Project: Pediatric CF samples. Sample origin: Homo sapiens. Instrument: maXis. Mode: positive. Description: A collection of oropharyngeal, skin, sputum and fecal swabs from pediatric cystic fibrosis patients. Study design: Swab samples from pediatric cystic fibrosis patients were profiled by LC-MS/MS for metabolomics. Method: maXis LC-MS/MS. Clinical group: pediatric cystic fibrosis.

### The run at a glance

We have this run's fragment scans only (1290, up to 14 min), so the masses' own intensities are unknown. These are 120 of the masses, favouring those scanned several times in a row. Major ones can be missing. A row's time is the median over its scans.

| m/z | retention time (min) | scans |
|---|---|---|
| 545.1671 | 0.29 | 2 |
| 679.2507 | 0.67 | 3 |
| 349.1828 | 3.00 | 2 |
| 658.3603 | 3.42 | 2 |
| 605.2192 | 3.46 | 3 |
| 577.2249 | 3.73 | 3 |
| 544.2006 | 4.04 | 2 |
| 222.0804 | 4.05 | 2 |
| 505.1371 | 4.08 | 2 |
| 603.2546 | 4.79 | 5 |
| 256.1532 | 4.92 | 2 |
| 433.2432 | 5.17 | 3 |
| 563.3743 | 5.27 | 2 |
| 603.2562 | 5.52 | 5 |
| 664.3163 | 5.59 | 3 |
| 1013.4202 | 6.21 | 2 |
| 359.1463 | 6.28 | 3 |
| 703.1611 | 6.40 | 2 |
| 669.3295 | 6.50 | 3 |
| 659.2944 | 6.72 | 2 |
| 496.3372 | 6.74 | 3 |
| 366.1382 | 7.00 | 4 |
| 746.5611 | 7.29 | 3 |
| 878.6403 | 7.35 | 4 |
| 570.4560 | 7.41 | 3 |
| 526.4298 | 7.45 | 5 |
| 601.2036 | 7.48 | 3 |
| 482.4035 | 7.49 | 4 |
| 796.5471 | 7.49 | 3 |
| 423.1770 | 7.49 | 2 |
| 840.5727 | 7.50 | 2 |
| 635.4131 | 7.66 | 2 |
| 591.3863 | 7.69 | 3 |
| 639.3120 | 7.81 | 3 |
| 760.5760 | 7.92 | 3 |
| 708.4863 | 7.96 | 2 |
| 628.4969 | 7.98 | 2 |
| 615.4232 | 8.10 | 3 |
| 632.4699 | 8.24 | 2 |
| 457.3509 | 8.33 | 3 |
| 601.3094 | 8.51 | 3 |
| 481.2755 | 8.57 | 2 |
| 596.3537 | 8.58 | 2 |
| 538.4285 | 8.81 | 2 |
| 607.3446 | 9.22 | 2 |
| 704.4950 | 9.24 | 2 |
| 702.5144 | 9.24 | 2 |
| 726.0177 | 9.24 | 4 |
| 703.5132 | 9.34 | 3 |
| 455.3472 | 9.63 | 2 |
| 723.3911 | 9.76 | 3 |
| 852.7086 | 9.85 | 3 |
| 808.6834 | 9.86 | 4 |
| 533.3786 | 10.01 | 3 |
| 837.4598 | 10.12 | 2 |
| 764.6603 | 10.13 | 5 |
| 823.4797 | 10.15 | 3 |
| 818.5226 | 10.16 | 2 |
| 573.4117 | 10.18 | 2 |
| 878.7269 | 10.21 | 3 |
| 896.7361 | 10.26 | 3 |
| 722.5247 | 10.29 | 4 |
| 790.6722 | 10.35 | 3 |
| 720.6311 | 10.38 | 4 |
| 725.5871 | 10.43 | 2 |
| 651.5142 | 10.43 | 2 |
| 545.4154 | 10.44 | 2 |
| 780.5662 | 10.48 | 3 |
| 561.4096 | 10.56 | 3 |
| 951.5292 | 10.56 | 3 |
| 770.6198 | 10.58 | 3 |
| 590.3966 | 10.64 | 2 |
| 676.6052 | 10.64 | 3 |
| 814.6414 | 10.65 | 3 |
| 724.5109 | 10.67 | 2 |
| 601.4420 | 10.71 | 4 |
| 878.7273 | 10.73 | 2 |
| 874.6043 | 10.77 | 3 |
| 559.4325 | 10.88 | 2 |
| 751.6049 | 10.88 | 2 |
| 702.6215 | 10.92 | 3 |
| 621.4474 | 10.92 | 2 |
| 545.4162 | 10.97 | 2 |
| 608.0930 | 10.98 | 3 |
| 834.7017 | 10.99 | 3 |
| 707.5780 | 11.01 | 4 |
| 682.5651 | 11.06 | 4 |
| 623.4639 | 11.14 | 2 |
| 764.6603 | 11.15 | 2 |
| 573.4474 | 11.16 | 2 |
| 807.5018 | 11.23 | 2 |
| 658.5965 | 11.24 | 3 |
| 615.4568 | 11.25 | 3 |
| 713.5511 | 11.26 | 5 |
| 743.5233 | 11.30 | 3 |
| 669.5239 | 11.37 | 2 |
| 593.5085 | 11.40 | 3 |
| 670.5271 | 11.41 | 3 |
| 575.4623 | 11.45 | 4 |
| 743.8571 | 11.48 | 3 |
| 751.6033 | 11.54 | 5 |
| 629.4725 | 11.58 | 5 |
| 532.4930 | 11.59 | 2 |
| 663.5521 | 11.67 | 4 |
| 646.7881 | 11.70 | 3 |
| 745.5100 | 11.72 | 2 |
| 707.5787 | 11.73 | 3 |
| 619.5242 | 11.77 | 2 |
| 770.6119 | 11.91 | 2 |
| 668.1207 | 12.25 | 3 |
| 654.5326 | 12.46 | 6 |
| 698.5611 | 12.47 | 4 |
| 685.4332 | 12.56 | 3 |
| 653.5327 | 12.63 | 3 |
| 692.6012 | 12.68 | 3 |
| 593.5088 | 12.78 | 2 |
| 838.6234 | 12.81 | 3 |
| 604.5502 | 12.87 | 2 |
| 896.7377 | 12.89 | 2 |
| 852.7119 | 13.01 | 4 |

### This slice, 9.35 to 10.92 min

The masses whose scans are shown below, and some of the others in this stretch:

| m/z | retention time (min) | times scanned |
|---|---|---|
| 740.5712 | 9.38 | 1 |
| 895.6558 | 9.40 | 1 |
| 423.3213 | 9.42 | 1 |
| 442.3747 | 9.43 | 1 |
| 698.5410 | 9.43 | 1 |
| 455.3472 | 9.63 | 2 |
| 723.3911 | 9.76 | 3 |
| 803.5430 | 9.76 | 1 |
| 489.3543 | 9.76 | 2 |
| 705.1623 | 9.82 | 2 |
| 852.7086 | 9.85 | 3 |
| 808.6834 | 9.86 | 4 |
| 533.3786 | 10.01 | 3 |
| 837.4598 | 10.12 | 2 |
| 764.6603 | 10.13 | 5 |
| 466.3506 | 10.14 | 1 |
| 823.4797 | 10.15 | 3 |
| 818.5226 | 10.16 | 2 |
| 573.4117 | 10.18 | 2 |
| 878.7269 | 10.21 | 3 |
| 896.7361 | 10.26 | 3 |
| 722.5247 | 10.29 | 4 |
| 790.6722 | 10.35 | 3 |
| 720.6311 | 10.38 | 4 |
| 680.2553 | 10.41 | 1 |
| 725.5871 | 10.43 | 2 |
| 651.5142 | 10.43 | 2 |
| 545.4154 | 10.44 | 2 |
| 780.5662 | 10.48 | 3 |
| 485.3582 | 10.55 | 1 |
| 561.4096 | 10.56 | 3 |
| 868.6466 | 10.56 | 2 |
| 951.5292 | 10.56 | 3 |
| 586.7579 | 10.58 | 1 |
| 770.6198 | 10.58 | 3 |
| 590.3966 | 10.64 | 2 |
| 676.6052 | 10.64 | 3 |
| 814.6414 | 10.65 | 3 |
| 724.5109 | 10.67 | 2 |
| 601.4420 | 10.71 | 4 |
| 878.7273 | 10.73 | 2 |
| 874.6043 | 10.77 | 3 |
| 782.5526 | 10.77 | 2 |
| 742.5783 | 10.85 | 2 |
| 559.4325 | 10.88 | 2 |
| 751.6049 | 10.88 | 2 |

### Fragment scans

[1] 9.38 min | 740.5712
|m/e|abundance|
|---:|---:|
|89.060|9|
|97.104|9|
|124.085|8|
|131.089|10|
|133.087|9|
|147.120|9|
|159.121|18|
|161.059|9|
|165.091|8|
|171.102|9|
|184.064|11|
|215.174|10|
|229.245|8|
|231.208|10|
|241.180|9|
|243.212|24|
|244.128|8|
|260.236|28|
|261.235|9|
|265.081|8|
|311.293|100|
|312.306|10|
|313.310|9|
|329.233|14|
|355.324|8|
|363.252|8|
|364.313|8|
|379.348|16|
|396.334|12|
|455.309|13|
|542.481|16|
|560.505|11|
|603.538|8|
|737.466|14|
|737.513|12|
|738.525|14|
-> Fragments with one fitting formula: 171.102 C9H15O3+, 165.091 C10H13O2+, 89.060 C4H9O2+.

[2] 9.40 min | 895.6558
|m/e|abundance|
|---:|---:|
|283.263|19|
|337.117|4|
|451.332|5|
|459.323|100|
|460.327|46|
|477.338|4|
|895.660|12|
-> Ion formula probably C60H88NaO4+.
Fragment ions: 895.660 C60H88NaO4+ (precursor); 337.117 C22H18NaO2+; 283.263 C18H35O2+

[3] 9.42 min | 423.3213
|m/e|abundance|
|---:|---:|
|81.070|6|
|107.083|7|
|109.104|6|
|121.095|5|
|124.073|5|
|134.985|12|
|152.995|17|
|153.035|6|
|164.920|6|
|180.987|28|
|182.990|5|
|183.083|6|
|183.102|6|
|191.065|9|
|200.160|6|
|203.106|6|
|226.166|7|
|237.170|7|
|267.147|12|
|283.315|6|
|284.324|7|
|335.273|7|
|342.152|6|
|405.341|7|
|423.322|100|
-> Ion formula probably C27H44NaO2+. This ion alone may not settle the call.

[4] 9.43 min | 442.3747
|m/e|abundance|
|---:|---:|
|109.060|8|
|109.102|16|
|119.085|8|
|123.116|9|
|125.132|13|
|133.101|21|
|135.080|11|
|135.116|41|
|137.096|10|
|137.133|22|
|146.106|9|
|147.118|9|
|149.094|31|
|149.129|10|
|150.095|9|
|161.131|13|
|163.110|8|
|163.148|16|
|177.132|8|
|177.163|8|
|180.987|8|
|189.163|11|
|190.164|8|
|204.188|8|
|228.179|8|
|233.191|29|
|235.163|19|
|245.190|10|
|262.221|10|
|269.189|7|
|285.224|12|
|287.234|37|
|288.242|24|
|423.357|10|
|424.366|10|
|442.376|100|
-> Composition C30H49O2+; not identified further. What was isolated is the M+1 isotope of that ion.

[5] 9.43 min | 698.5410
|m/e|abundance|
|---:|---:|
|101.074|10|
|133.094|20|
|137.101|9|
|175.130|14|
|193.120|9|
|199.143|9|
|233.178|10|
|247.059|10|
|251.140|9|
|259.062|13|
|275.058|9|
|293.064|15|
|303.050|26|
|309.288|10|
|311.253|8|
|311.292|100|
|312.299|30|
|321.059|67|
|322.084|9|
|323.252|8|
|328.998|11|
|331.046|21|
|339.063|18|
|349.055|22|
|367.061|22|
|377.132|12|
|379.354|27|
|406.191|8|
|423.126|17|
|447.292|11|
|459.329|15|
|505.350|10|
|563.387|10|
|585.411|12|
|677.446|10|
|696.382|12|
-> Ion formula probably C36H76NO11+. This scan alone may not settle the call.

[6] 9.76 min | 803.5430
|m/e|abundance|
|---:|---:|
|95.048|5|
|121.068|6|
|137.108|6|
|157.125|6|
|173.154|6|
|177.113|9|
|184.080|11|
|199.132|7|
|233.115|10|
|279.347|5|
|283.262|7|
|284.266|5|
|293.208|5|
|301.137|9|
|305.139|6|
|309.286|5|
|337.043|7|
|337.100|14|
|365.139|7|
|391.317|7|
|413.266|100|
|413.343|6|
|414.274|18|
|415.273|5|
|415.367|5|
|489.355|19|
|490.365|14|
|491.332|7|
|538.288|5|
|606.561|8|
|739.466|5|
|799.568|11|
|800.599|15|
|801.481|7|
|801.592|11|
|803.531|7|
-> Ion formula probably C48H76NaO8+.
Fragment ions: 491.332 C27H48NaO6+; 490.365 C30H50O5+•; 391.317 C23H44NaO3+; 365.139 C22H21O5+; 293.208 C16H30NaO3+; 283.262 C18H35O2+; 199.132 C11H19O3+; 95.048 C6H7O+

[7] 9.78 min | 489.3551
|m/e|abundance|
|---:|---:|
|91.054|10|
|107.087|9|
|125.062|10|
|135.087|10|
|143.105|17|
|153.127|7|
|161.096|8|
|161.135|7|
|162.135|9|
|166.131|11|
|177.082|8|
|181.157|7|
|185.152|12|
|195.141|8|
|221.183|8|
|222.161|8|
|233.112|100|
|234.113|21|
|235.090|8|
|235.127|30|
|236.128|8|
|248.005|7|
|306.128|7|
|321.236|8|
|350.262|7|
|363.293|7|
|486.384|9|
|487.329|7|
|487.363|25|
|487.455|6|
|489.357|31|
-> Ion formula probably C28H50NaO5+. This scan alone may not settle the call. Some main peaks are unassigned, so the spectrum may be mixed.

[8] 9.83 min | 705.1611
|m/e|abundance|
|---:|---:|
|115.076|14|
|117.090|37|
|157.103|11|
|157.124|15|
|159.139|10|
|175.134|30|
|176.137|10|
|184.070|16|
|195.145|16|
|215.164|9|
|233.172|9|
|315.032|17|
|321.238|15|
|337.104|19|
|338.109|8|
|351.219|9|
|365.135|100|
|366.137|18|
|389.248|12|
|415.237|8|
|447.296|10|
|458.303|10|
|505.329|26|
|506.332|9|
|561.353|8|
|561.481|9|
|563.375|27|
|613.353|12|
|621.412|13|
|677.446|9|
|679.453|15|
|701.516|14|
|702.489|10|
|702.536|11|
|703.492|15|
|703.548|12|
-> Ion formula probably C30H34NaO18+.

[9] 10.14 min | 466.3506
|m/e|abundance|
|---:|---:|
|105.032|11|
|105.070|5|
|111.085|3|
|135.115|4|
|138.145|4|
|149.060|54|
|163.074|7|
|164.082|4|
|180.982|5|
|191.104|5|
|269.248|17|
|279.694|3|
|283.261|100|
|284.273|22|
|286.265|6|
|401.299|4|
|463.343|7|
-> C27H48NO5+; most likely C27H44O5 as [M+NH4]+. No structure assigned. Class: Benzene and substituted derivatives. This scan alone may not settle the call.
Fragment ions: 283.261 C18H35O2+; 269.248 C17H33O2+; 149.060 C9H9O2+; 105.070 C8H9+
Structure candidates for C27H44O5 [M+NH4]+, most likely first: 2-(2-hexadecanoyloxyethoxy)ethyl benzoate, CCCCCCCCCCCCCCCC(=O)OCCOCCOC(=O)c1ccccc1 47%; not listed 53%

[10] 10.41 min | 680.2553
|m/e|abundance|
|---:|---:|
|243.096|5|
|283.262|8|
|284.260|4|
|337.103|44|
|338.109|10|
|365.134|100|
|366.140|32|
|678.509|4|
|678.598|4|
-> Candidate ion formulas, none certain: C36H39N3NaO9+, score 0.10.

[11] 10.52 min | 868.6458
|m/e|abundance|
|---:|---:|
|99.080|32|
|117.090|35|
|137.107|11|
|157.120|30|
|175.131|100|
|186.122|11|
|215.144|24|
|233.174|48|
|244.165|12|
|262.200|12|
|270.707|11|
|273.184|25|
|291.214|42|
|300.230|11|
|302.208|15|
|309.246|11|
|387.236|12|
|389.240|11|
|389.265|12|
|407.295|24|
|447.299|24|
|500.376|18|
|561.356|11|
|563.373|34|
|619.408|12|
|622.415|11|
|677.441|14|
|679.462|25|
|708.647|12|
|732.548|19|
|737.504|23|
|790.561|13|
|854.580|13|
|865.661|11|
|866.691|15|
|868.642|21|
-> Fragments with one fitting formula: 137.107 C8H13N2+, 99.080 C6H11O+.

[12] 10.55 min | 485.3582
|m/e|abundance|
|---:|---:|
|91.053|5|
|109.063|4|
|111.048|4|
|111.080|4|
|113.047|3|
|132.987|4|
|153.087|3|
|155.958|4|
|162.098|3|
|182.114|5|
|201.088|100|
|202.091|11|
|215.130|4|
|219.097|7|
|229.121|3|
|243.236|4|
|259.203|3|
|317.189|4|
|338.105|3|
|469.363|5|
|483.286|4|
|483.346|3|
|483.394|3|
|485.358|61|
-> Ion formula probably C29H50NaO4+.
Fragment ions: 485.358 C29H50NaO4+ (precursor); 201.088 C11H14NaO2+; 109.063 C5H10NaO+; 91.053 C7H7+

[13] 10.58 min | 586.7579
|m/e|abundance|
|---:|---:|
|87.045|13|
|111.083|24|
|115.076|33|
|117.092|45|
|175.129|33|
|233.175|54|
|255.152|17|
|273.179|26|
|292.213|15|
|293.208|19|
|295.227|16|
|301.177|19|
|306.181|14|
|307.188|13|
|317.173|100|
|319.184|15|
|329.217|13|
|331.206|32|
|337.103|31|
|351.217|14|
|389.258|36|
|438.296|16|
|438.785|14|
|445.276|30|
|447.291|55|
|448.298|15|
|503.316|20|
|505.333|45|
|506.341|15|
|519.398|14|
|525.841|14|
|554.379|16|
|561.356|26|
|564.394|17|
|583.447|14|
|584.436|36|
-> Fragments with one fitting formula: 117.092 C6H13O2+, 115.076 C6H11O2+.

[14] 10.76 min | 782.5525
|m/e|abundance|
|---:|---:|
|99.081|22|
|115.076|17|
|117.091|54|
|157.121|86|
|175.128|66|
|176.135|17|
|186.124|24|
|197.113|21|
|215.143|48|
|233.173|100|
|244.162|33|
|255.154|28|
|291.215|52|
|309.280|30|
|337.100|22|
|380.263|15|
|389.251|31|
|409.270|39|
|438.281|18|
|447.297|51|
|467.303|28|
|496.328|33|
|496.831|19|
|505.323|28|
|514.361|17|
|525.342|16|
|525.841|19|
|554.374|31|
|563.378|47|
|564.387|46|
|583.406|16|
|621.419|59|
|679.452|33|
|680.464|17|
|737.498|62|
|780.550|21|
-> Fragments with one fitting formula: 117.091 C6H13O2+, 115.076 C6H11O2+, 99.081 C6H11O+.

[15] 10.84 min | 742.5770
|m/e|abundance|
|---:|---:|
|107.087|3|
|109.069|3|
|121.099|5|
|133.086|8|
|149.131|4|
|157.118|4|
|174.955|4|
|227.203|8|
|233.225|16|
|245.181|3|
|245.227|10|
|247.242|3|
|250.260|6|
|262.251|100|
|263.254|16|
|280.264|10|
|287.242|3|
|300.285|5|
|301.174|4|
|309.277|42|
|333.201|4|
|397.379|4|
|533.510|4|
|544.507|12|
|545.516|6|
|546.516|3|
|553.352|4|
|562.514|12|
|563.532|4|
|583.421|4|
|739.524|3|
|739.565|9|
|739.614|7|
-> Composition C42H80NO9+; not identified further. Class: Sphingolipids. This scan alone may not settle the call.
Fragment ions: 544.507 C36H66NO2+; 309.277 C20H37O2+; 262.251 C18H32N+; 245.227 C18H29+; 233.225 C17H29+

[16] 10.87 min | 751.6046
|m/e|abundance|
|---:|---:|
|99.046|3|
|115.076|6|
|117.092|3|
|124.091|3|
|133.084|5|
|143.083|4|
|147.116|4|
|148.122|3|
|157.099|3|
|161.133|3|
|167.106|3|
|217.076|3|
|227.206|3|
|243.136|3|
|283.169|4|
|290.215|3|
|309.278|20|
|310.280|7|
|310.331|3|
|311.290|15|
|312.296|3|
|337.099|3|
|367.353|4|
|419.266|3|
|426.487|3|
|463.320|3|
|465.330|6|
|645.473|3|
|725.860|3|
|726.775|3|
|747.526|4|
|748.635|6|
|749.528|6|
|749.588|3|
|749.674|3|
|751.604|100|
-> Fragments with one fitting formula: 161.133 C12H17+, 147.116 C11H15+, 115.076 C6H11O2+.

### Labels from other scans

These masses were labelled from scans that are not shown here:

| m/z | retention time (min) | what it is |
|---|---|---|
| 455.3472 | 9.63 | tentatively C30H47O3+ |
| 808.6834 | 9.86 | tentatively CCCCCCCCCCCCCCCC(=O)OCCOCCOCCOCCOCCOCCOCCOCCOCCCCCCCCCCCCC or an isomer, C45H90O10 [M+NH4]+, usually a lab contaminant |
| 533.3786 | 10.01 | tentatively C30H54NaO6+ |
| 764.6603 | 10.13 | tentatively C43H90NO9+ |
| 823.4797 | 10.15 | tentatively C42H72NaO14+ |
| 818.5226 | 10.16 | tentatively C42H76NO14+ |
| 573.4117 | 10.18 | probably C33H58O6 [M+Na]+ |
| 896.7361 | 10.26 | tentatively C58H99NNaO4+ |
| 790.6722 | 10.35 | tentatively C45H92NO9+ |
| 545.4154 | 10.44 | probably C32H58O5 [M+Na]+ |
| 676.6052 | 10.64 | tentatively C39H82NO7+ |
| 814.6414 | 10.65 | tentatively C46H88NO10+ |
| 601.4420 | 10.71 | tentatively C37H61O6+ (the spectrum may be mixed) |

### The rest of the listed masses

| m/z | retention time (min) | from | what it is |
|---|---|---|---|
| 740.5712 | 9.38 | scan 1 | unassigned |
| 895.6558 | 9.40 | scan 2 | tentatively C60H88NaO4+ |
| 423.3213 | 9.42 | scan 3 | tentatively C27H44NaO2+ |
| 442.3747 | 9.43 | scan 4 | perhaps an isotope peak of C30H49O2+ |
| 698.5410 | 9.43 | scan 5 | tentatively C36H76NO11+ |
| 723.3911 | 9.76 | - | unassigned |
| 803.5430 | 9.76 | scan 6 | tentatively C48H76NaO8+ |
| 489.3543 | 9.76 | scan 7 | tentatively C28H50NaO5+ (the spectrum may be mixed) |
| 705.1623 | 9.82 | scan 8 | tentatively C30H34NaO18+ |
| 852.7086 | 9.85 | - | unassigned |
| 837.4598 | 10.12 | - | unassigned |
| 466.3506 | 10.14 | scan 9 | probably C27H44O5 [M+NH4]+ |
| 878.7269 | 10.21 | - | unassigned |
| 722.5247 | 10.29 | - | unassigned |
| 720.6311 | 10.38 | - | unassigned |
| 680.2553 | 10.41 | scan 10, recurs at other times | unassigned (perhaps background, or a peak's tail) |
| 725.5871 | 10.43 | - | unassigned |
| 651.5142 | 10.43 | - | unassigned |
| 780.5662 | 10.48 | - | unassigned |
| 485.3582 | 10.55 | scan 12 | tentatively C29H50NaO4+ |
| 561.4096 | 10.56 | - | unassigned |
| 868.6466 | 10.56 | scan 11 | unassigned |
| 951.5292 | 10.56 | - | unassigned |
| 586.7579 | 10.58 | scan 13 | unassigned |
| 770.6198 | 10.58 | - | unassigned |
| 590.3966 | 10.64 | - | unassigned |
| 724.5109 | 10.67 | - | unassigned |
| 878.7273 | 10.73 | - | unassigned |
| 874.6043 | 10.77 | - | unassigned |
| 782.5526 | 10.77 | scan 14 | unassigned |
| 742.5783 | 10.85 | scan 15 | probably C42H80NO9+ |
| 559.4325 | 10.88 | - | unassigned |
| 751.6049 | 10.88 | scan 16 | unassigned |